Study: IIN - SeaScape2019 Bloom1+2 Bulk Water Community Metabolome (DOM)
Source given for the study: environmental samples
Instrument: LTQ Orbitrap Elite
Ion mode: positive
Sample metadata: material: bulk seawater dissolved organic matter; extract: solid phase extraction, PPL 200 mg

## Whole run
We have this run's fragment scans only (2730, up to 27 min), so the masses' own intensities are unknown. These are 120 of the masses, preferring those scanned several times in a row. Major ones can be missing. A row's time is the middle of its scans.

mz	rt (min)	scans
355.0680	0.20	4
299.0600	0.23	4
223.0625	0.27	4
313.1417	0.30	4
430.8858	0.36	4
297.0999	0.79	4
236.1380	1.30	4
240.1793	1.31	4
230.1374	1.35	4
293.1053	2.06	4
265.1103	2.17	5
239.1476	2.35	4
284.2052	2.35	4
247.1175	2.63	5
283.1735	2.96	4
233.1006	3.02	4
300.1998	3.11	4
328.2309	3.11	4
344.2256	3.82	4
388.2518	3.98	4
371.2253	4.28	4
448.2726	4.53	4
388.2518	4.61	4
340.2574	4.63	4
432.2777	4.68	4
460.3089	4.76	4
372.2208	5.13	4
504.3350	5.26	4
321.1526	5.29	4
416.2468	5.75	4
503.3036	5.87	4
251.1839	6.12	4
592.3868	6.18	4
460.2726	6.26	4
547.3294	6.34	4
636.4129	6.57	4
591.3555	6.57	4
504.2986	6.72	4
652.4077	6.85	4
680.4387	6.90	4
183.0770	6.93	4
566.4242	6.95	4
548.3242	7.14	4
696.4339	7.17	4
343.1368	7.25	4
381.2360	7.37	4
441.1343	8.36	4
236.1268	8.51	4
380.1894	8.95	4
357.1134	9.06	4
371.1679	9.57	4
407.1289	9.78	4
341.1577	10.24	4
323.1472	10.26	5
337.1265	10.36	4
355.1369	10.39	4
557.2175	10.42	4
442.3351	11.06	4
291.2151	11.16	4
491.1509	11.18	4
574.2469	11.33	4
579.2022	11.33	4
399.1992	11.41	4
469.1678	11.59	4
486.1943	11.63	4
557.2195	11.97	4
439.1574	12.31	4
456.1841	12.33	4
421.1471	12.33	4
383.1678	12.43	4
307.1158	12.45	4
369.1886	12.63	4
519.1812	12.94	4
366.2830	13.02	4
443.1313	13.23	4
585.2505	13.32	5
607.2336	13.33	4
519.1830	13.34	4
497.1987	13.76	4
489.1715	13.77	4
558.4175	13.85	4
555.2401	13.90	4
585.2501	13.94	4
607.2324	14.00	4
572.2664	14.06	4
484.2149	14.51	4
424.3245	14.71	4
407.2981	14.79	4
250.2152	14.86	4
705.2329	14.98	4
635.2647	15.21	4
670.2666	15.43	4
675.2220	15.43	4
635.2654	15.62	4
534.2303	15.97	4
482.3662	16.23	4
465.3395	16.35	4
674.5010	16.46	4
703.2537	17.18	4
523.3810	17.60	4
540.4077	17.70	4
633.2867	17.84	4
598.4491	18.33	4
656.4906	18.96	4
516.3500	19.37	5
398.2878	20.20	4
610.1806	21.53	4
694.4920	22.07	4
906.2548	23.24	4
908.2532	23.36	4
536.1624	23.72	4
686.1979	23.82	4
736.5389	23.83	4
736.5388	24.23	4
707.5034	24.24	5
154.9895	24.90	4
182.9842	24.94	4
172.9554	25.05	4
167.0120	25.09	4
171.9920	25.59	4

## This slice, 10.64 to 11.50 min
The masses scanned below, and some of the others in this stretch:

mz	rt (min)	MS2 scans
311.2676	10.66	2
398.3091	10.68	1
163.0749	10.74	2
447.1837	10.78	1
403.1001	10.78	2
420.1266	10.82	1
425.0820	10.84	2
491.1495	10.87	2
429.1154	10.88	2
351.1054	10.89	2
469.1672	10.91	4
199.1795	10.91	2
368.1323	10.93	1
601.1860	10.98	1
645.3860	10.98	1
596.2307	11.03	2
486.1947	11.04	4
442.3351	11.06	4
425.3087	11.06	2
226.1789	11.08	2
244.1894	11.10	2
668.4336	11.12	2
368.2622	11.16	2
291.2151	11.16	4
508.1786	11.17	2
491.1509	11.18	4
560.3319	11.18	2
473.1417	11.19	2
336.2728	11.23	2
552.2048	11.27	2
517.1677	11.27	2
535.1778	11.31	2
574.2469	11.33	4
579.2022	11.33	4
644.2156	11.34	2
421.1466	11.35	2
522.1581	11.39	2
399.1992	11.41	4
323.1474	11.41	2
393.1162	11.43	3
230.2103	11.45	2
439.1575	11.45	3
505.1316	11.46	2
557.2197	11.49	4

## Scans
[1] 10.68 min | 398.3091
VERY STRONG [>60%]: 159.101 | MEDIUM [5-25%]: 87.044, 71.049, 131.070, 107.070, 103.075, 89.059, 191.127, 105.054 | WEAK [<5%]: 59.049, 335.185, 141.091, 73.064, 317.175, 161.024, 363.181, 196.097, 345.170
Ion formula probably C19H44NO7+.
Peak assignments: 59.049 = C3H7O+ | 71.049 = C4H7O+ | 87.044 = C4H7O2+ | 89.059 = C4H9O2+ | 103.075 = C5H11O2+ | 105.054 = C4H9O3+ | 107.070 = C4H11O3+ | 131.070 = C6H11O3+ | 159.101 = C8H15O3+ | 191.127 = C9H19O4+

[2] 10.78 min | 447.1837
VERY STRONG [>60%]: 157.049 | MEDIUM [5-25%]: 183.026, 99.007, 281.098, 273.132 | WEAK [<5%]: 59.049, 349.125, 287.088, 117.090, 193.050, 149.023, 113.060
Likely formula C20H30O11 ([M+H]+, ion C20H31O11+). Class: Carboxylic acids and derivatives. Another ion of the same compound would help confirm this.
Peak assignments: 59.049 = C3H7O+ | 99.007 = C4H3O3+ | 157.049 = C7H9O4+ | 273.132 = C13H21O6+

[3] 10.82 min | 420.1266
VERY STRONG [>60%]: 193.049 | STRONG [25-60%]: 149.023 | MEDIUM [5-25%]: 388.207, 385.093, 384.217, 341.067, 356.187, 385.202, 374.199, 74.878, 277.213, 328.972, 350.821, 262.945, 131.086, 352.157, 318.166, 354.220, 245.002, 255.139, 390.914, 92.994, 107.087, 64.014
Ion formula probably C20H22NO9+. Another ion of the same compound would help confirm this.
Peak assignments: 149.023 = C8H5O3+ | 193.049 = C10H9O4+

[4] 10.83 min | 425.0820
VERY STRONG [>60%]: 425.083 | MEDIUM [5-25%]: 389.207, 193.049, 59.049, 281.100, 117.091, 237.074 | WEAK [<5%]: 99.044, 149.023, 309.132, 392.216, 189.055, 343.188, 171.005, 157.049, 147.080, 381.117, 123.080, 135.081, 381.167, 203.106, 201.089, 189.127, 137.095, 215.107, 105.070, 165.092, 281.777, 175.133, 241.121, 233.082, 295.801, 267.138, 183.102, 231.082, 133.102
Likely formula C20H18O9 ([M+Na]+, ion C20H18NaO9+). Another ion of the same compound would help confirm this.
Peak assignments: 59.049 = C3H7O+ | 99.044 = C5H7O2+ | 105.070 = C8H9+ | 123.080 = C8H11O+ | 133.102 = C10H13+ | 135.081 = C9H11O+ | 137.095 = C9H13O+ | 147.080 = C10H11O+ | 149.023 = C8H5O3+ | 157.049 = C7H9O4+ | 189.055 = C11H9O3+ | 193.049 = C10H9O4+ | 201.089 = C13H13O2+ | 203.106 = C13H15O2+ | 237.074 = C12H13O5+ | 241.121 = C16H17O2+ | 425.083 = C20H18NaO9+ (precursor)

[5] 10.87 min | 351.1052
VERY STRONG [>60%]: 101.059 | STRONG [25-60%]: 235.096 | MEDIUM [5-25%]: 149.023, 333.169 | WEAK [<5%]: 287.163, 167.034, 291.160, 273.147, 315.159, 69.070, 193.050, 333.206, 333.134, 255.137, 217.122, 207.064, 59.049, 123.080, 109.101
Ion formula probably C17H19O8+.
Peak assignments: 101.059 = C5H9O2+ | 149.023 = C8H5O3+ | 235.096 = C13H15O4+

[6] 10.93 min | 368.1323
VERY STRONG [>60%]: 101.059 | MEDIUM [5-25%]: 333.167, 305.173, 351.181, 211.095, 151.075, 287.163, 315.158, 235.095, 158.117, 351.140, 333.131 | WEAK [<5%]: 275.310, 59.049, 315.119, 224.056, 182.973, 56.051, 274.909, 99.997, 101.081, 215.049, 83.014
Fragments with one fitting formula: 158.117 C8H16NO2+, 101.059 C5H9O2+. No confident formula. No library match.

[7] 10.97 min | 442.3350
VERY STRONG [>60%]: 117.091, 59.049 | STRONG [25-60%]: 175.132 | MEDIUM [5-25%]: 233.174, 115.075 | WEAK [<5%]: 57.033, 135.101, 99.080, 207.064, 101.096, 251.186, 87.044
Likely PPG (7), CC(O)COC(C)COC(C)COC(C)COC(C)COC(C)COC(C)CO (C21H44O8, [M+NH4]+).
Peak assignments: 57.033 = C3H5O+ | 59.049 = C3H7O+ | 115.075 = C6H11O2+ | 117.091 = C6H13O2+ | 175.132 = C9H19O3+ | 233.174 = C12H25O4+
Chance of each structure for C21H44O8 [M+NH4]+: PPG (7), CC(O)COC(C)COC(C)COC(C)COC(C)COC(C)COC(C)CO, p=0.85 | CC(O)COCC(C)OCC(C)OCC(C)OCC(C)OCC(C)OCC(C)O, p=0.03 | none of these, p=0.12

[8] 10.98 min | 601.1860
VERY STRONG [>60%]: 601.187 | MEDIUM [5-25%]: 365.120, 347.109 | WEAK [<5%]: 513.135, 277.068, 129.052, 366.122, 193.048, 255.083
Likely O=C(OCCOCCO)c1ccccc1C(=O)OCCOCCOC(=O)c1ccccc1C(=O)OCCOCCO (C28H34O13, [M+Na]+).
Peak assignments: 129.052 = C4H10NaO3+ | 193.048 = C10H9O4+ | 255.083 = C10H16NaO6+ | 277.068 = C12H14NaO6+ | 347.109 = C16H20NaO7+ | 365.120 = C16H22NaO8+ | 513.135 = C24H26NaO11+ (C4H8O2 lost) | 601.187 = C28H34NaO13+ (precursor)
Chance of each structure for C28H34O13 [M+Na]+: O=C(OCCOCCO)c1ccccc1C(=O)OCCOCCOC(=O)c1ccccc1C(=O)OCCOCCO, p=0.72 | none of these, p=0.28

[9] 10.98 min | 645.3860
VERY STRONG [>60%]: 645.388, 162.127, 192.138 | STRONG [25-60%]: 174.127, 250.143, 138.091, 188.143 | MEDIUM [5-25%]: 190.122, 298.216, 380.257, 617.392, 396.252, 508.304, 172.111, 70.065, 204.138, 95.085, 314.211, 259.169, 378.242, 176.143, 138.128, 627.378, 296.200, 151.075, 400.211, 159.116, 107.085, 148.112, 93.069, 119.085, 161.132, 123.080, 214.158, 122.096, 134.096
Losses from the precursor: CO to 617.392. Tentative formulas, best first: C39H53N2O6+, score 0.67. If right, neutral C39H52N2O6, [M+H]+. Under C39H53N2O6+: fragment formulas: 627.378 C39H51N2O5+, 617.392 C38H53N2O5+, 508.304 C31H42NO5+, 400.211 C23H30NO5+, 396.252 C25H34NO3+, 380.257 C25H34NO2+, 378.242 C25H32NO2+, 314.211 C20H28NO2+, 298.216 C20H28NO+, 296.200 C20H26NO+, 259.169 C17H23O2+, 250.143 C14H20NO3+, 214.158 C15H20N+, 204.138 C13H18NO+, 192.138 C12H18NO+, 190.122 C12H16NO+, 188.143 C13H18N+, 176.143 C12H18N+, 174.127 C12H16N+, 172.111 C12H14N+, 162.127 C11H16N+, 161.132 C12H17+, 159.116 C12H15+, 151.075 C9H11O2+, 148.112 C10H14N+, 138.128 C9H16N+, 138.091 C8H12NO+, 134.096 C9H12N+, 123.080 C8H11O+, 122.096 C8H12N+, 119.085 C9H11+, 107.085 C8H11+, 95.085 C7H11+, 93.069 C7H9+, 70.065 C4H8N+. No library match.

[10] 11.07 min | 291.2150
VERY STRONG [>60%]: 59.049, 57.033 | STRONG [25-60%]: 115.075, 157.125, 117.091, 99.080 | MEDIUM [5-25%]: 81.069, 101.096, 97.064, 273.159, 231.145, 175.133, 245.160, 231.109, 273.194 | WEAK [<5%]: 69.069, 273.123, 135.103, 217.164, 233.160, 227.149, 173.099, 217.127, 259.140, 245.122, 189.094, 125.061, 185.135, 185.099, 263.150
Tentatively C=CCOCC(C)OCC(C)OCC(C)OCC(C)O or a related isomer (C15H30O5, [M+H]+).
Peak assignments: 57.033 = C3H5O+ | 59.049 = C3H7O+ | 69.069 = C5H9+ | 81.069 = C6H9+ | 97.064 = C6H9O+ | 99.080 = C6H11O+ | 101.096 = C6H13O+ | 115.075 = C6H11O2+ | 117.091 = C6H13O2+ | 175.133 = C9H19O3+
Chance of each structure for C15H30O5 [M+H]+: C=CCOCC(C)OCC(C)OCC(C)OCC(C)O, p=0.40 | 2-[2-[2-(2-prop-2-enoxypropoxy)propoxy]propoxy]propan-1-ol, C=CCOC(C)COC(C)COC(C)COC(C)CO, p=0.18 | none of these, p=0.42

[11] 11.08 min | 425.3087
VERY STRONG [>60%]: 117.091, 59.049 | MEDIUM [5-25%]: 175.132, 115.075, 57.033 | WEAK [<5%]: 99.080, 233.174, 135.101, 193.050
Elutes with scan 7, and the two masses fit one molecule, C21H44O8, as [M+NH4]+ there and [M+H]+ here. C21H44O8, seen as [M+H]+. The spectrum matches PPG (7), CC(O)COC(C)COC(C)COC(C)COC(C)COC(C)COC(C)CO (MSI level 2).
Peak assignments: 57.033 = C3H5O+ | 59.049 = C3H7O+ | 99.080 = C6H11O+ | 115.075 = C6H11O2+ | 117.091 = C6H13O2+ | 175.132 = C9H19O3+ | 233.174 = C12H25O4+

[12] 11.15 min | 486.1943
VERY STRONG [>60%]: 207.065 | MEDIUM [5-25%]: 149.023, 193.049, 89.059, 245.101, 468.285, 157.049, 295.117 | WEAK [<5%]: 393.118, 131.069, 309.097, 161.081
Likely formula C22H28O11 ([M+NH4]+, ion C22H32NO11+).
Peak assignments: 89.059 = C4H9O2+ | 149.023 = C8H5O3+ | 157.049 = C7H9O4+ | 193.049 = C10H9O4+ | 207.065 = C11H11O4+ | 245.101 = C11H17O6+ | 295.117 = C15H19O6+

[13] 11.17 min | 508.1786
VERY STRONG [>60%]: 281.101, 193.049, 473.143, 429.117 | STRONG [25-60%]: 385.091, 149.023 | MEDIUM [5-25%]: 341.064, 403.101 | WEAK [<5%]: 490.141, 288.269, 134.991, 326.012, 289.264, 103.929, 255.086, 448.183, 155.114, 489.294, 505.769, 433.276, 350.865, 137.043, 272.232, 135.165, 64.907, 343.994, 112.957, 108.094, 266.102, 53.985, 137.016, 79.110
Tentatively O=C(OCCO)c1ccc(C(=O)OCCOC(=O)c2ccc(C(=O)OCCOCCO)cc2)cc1 or a related isomer (C24H26O11, [M+NH4]+).
Peak assignments: 149.023 = C8H5O3+ | 193.049 = C10H9O4+ | 281.101 = C14H17O6+ | 403.101 = C20H19O9+ | 429.117 = C22H21O9+ | 473.143 = C24H25O10+ (H2O + NH3 lost)
Chance of each structure for C24H26O11 [M+NH4]+: O=C(OCCO)c1ccc(C(=O)OCCOC(=O)c2ccc(C(=O)OCCOCCO)cc2)cc1, p=0.14 | none of these, p=0.86

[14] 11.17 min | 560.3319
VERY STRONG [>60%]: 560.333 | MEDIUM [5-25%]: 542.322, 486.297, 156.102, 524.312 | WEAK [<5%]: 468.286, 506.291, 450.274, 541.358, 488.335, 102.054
Losses from the precursor: H2O to 542.322, 2 H2O to 524.312. Tentative formulas, best first: C28H51NO8P+, score 0.77; C33H47NNaO5+, score 0.15. If right, neutral C28H50NO8P, [M+H]+. Under C28H51NO8P+: fragments: 542.322 C28H49NO7P+, 524.312 C28H47NO6P+, 486.297 C25H45NO6P+, 468.286 C25H43NO5P+, 450.274 C25H41NO4P+, 156.102 C8H14NO2+. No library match.

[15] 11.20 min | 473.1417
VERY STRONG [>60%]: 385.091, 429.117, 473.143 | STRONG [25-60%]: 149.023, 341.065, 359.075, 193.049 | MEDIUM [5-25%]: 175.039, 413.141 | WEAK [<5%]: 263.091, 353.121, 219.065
Elutes with scan 13, and the two masses fit one molecule, C24H26O11, as [M+NH4]+ there and [M+H-H2O]+ here. Going by this scan only: Tentatively O=C1OCCOCCOC(=O)c2cccc(c2)C(=O)OCCOCCOC(=O)c2cccc1c2 or a related isomer (C24H24O10, [M+H]+).
Peak assignments: 149.023 = C8H5O3+ | 175.039 = C10H7O3+ | 193.049 = C10H9O4+ | 341.065 = C18H13O7+ | 359.075 = C18H15O8+ | 385.091 = C20H17O8+ (C4H8O2 lost) | 429.117 = C22H21O9+ (C2H4O lost) | 473.143 = C24H25O10+ (precursor)

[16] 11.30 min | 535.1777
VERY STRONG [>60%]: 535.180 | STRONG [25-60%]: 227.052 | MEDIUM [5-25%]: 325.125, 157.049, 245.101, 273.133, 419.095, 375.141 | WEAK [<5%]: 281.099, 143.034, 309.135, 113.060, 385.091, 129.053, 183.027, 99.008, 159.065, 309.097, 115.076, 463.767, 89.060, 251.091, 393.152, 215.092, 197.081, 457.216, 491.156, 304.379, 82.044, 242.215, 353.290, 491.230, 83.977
Ion formula probably C24H32NaO12+.
Peak assignments: 99.008 = C4H3O3+ | 113.060 = C6H9O2+ | 115.076 = C6H11O2+ | 143.034 = C6H7O4+ | 157.049 = C7H9O4+ | 159.065 = C7H11O4+ | 183.027 = C8H7O5+ | 227.052 = C8H12NaO6+ | 245.101 = C11H17O6+ | 273.133 = C13H21O6+ | 281.099 = C12H18NaO6+ | 325.125 = C14H22NaO7+ | 375.141 = C20H23O7+ | 535.180 = C24H32NaO12+ (precursor)

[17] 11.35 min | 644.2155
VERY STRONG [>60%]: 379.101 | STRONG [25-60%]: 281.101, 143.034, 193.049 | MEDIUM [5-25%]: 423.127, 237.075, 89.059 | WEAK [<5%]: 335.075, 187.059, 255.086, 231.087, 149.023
Tentatively O=C(O)C=CC(=O)OCCOCCOCCOC(=O)c1ccc(C(=O)OCCOCCOCCOC(=O)C=CC(=O)O)cc1 or a related isomer (C28H34O16, [M+NH4]+). Class: Carboxylic acids and derivatives.
Peak assignments: 89.059 = C4H9O2+ | 143.034 = C6H7O4+ | 193.049 = C10H9O4+ | 237.075 = C12H13O5+ | 281.101 = C14H17O6+ | 335.075 = C16H15O8+ | 379.101 = C18H19O9+ | 423.127 = C20H23O10+

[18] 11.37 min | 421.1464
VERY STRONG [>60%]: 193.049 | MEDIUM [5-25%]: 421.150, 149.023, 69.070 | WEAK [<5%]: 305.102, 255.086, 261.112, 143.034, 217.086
Ion formula probably C21H25O9+.
Peak assignments: 69.070 = C5H9+ | 149.023 = C8H5O3+ | 193.049 = C10H9O4+ | 421.150 = C21H25O9+ (precursor)

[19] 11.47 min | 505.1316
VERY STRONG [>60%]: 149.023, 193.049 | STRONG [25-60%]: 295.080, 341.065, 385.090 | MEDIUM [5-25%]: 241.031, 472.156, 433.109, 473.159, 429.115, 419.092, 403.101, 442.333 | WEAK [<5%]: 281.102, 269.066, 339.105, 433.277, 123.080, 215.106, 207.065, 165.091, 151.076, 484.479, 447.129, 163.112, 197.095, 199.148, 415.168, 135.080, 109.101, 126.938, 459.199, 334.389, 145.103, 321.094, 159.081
Ion formula probably C24H25O12+.
Peak assignments: 149.023 = C8H5O3+ | 193.049 = C10H9O4+ | 295.080 = C14H15O7+ | 339.105 = C16H19O8+ | 341.065 = C18H13O7+ | 385.090 = C20H17O8+ | 403.101 = C20H19O9+ | 429.115 = C22H21O9+ (C2H4O3 lost)

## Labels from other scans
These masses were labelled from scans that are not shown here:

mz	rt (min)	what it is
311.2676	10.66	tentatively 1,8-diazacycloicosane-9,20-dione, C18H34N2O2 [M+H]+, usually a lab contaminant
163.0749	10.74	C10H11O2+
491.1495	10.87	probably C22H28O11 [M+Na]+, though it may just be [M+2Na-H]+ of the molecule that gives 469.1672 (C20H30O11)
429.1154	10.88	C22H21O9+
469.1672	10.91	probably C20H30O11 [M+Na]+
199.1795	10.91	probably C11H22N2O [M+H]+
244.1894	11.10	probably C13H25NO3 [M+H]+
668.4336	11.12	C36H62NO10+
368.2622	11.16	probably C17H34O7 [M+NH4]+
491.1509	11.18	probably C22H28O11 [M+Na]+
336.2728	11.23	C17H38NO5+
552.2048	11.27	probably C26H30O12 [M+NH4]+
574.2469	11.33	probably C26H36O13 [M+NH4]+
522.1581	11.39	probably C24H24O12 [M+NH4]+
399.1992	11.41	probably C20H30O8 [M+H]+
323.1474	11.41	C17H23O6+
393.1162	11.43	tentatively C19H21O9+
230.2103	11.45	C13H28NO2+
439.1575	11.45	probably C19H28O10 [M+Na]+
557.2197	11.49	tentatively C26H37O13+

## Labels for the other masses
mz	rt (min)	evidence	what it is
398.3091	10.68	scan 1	tentatively C19H44NO7+
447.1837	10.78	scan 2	probably C20H30O11 [M+H]+
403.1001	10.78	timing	probably [M+H]+ of the molecule that gives 425.0820 (C20H18O9)
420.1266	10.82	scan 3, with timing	probably [M+NH4]+ of the molecule that gives 425.0820 (C20H18O9)
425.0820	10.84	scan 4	probably C20H18O9 [M+Na]+
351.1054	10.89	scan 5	tentatively C17H19O8+
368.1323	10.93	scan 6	unlabelled
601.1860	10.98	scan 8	likely O=C(OCCOCCO)c1ccccc1C(=O)OCCOCCOC(=O)c1ccccc1C(=O)OCCOCCO, C28H34O13 [M+Na]+, usually a lab contaminant
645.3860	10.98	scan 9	unlabelled
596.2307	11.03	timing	probably [M+NH4]+ of the molecule that gives 601.1860 (C28H34O13), usually a lab contaminant
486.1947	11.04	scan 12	probably C22H28O11 [M+NH4]+
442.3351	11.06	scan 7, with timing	probably [M+NH4]+ of the molecule that gives 425.3087 (putatively PPG (7)), usually a lab contaminant
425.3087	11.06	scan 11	putatively PPG (7), C21H44O8 [M+H]+, usually a lab contaminant
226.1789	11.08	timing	probably [M+H-H2O]+ of the molecule that gives 244.1894 (C13H25NO3)
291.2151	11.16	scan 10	tentatively C=CCOCC(C)OCC(C)OCC(C)OCC(C)O or an isomer, C15H30O5 [M+H]+, usually a lab contaminant
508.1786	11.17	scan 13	tentatively O=C(OCCO)c1ccc(C(=O)OCCOC(=O)c2ccc(C(=O)OCCOCCO)cc2)cc1 or an isomer, C24H26O11 [M+NH4]+, usually a lab contaminant
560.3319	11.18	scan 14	unlabelled
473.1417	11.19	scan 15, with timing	tentatively O=C1OCCOCCOC(=O)c2cccc(c2)C(=O)OCCOCCOC(=O)c2cccc1c2 or an isomer, C24H24O10 [M+H]+, usually a lab contaminant, though it may just be [M+H-H2O]+ of the molecule that gives 508.1786 (C24H26O11), usually a lab contaminant
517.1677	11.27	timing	probably [M+H-H2O]+ of the molecule that gives 552.2048 (C26H30O12)
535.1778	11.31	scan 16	tentatively C24H32NaO12+
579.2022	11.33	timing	probably [M+Na]+ of the molecule that gives 574.2469 (C26H36O13)
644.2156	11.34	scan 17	tentatively O=C(O)C=CC(=O)OCCOCCOCCOC(=O)c1ccc(C(=O)OCCOCCOCCOC(=O)C=CC(=O)O)cc1 or an isomer, C28H34O16 [M+NH4]+, usually a lab contaminant
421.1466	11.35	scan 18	tentatively C21H25O9+
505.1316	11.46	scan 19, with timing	probably [M+H]+ of the molecule that gives 522.1581 (C24H24O12)

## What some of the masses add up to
- At 10.84 min, 3 masses probably come from one molecule, C20H18O9: 425.0820 [M+Na]+, 403.1001 [M+H]+ and 420.1266 [M+NH4]+.
- At 10.98 min, 2 masses probably come from one molecule, likely O=C(OCCOCCO)c1ccccc1C(=O)OCCOCCOC(=O)c1ccccc1C(=O)OCCOCCO (C28H34O13), usually a lab contaminant: 601.1860 [M+Na]+ and 596.2307 [M+NH4]+.
- At 11.06 min, 2 masses probably come from one molecule, putatively PPG (7) (C21H44O8), usually a lab contaminant: 425.3087 [M+H]+ and 442.3351 [M+NH4]+.
- At 11.10 min, 2 masses probably come from one molecule, C13H25NO3: 244.1894 [M+H]+ and 226.1789 [M+H-H2O]+.
- At 11.27 min, 2 masses probably come from one molecule, C26H30O12: 552.2048 [M+NH4]+ and 517.1677 [M+H-H2O]+.
- At 11.33 min, 2 masses probably come from one molecule, C26H36O13: 574.2469 [M+NH4]+ and 579.2022 [M+Na]+.
- At 11.39 min, 2 masses probably come from one molecule, C24H24O12: 522.1581 [M+NH4]+ and 505.1316 [M+H]+.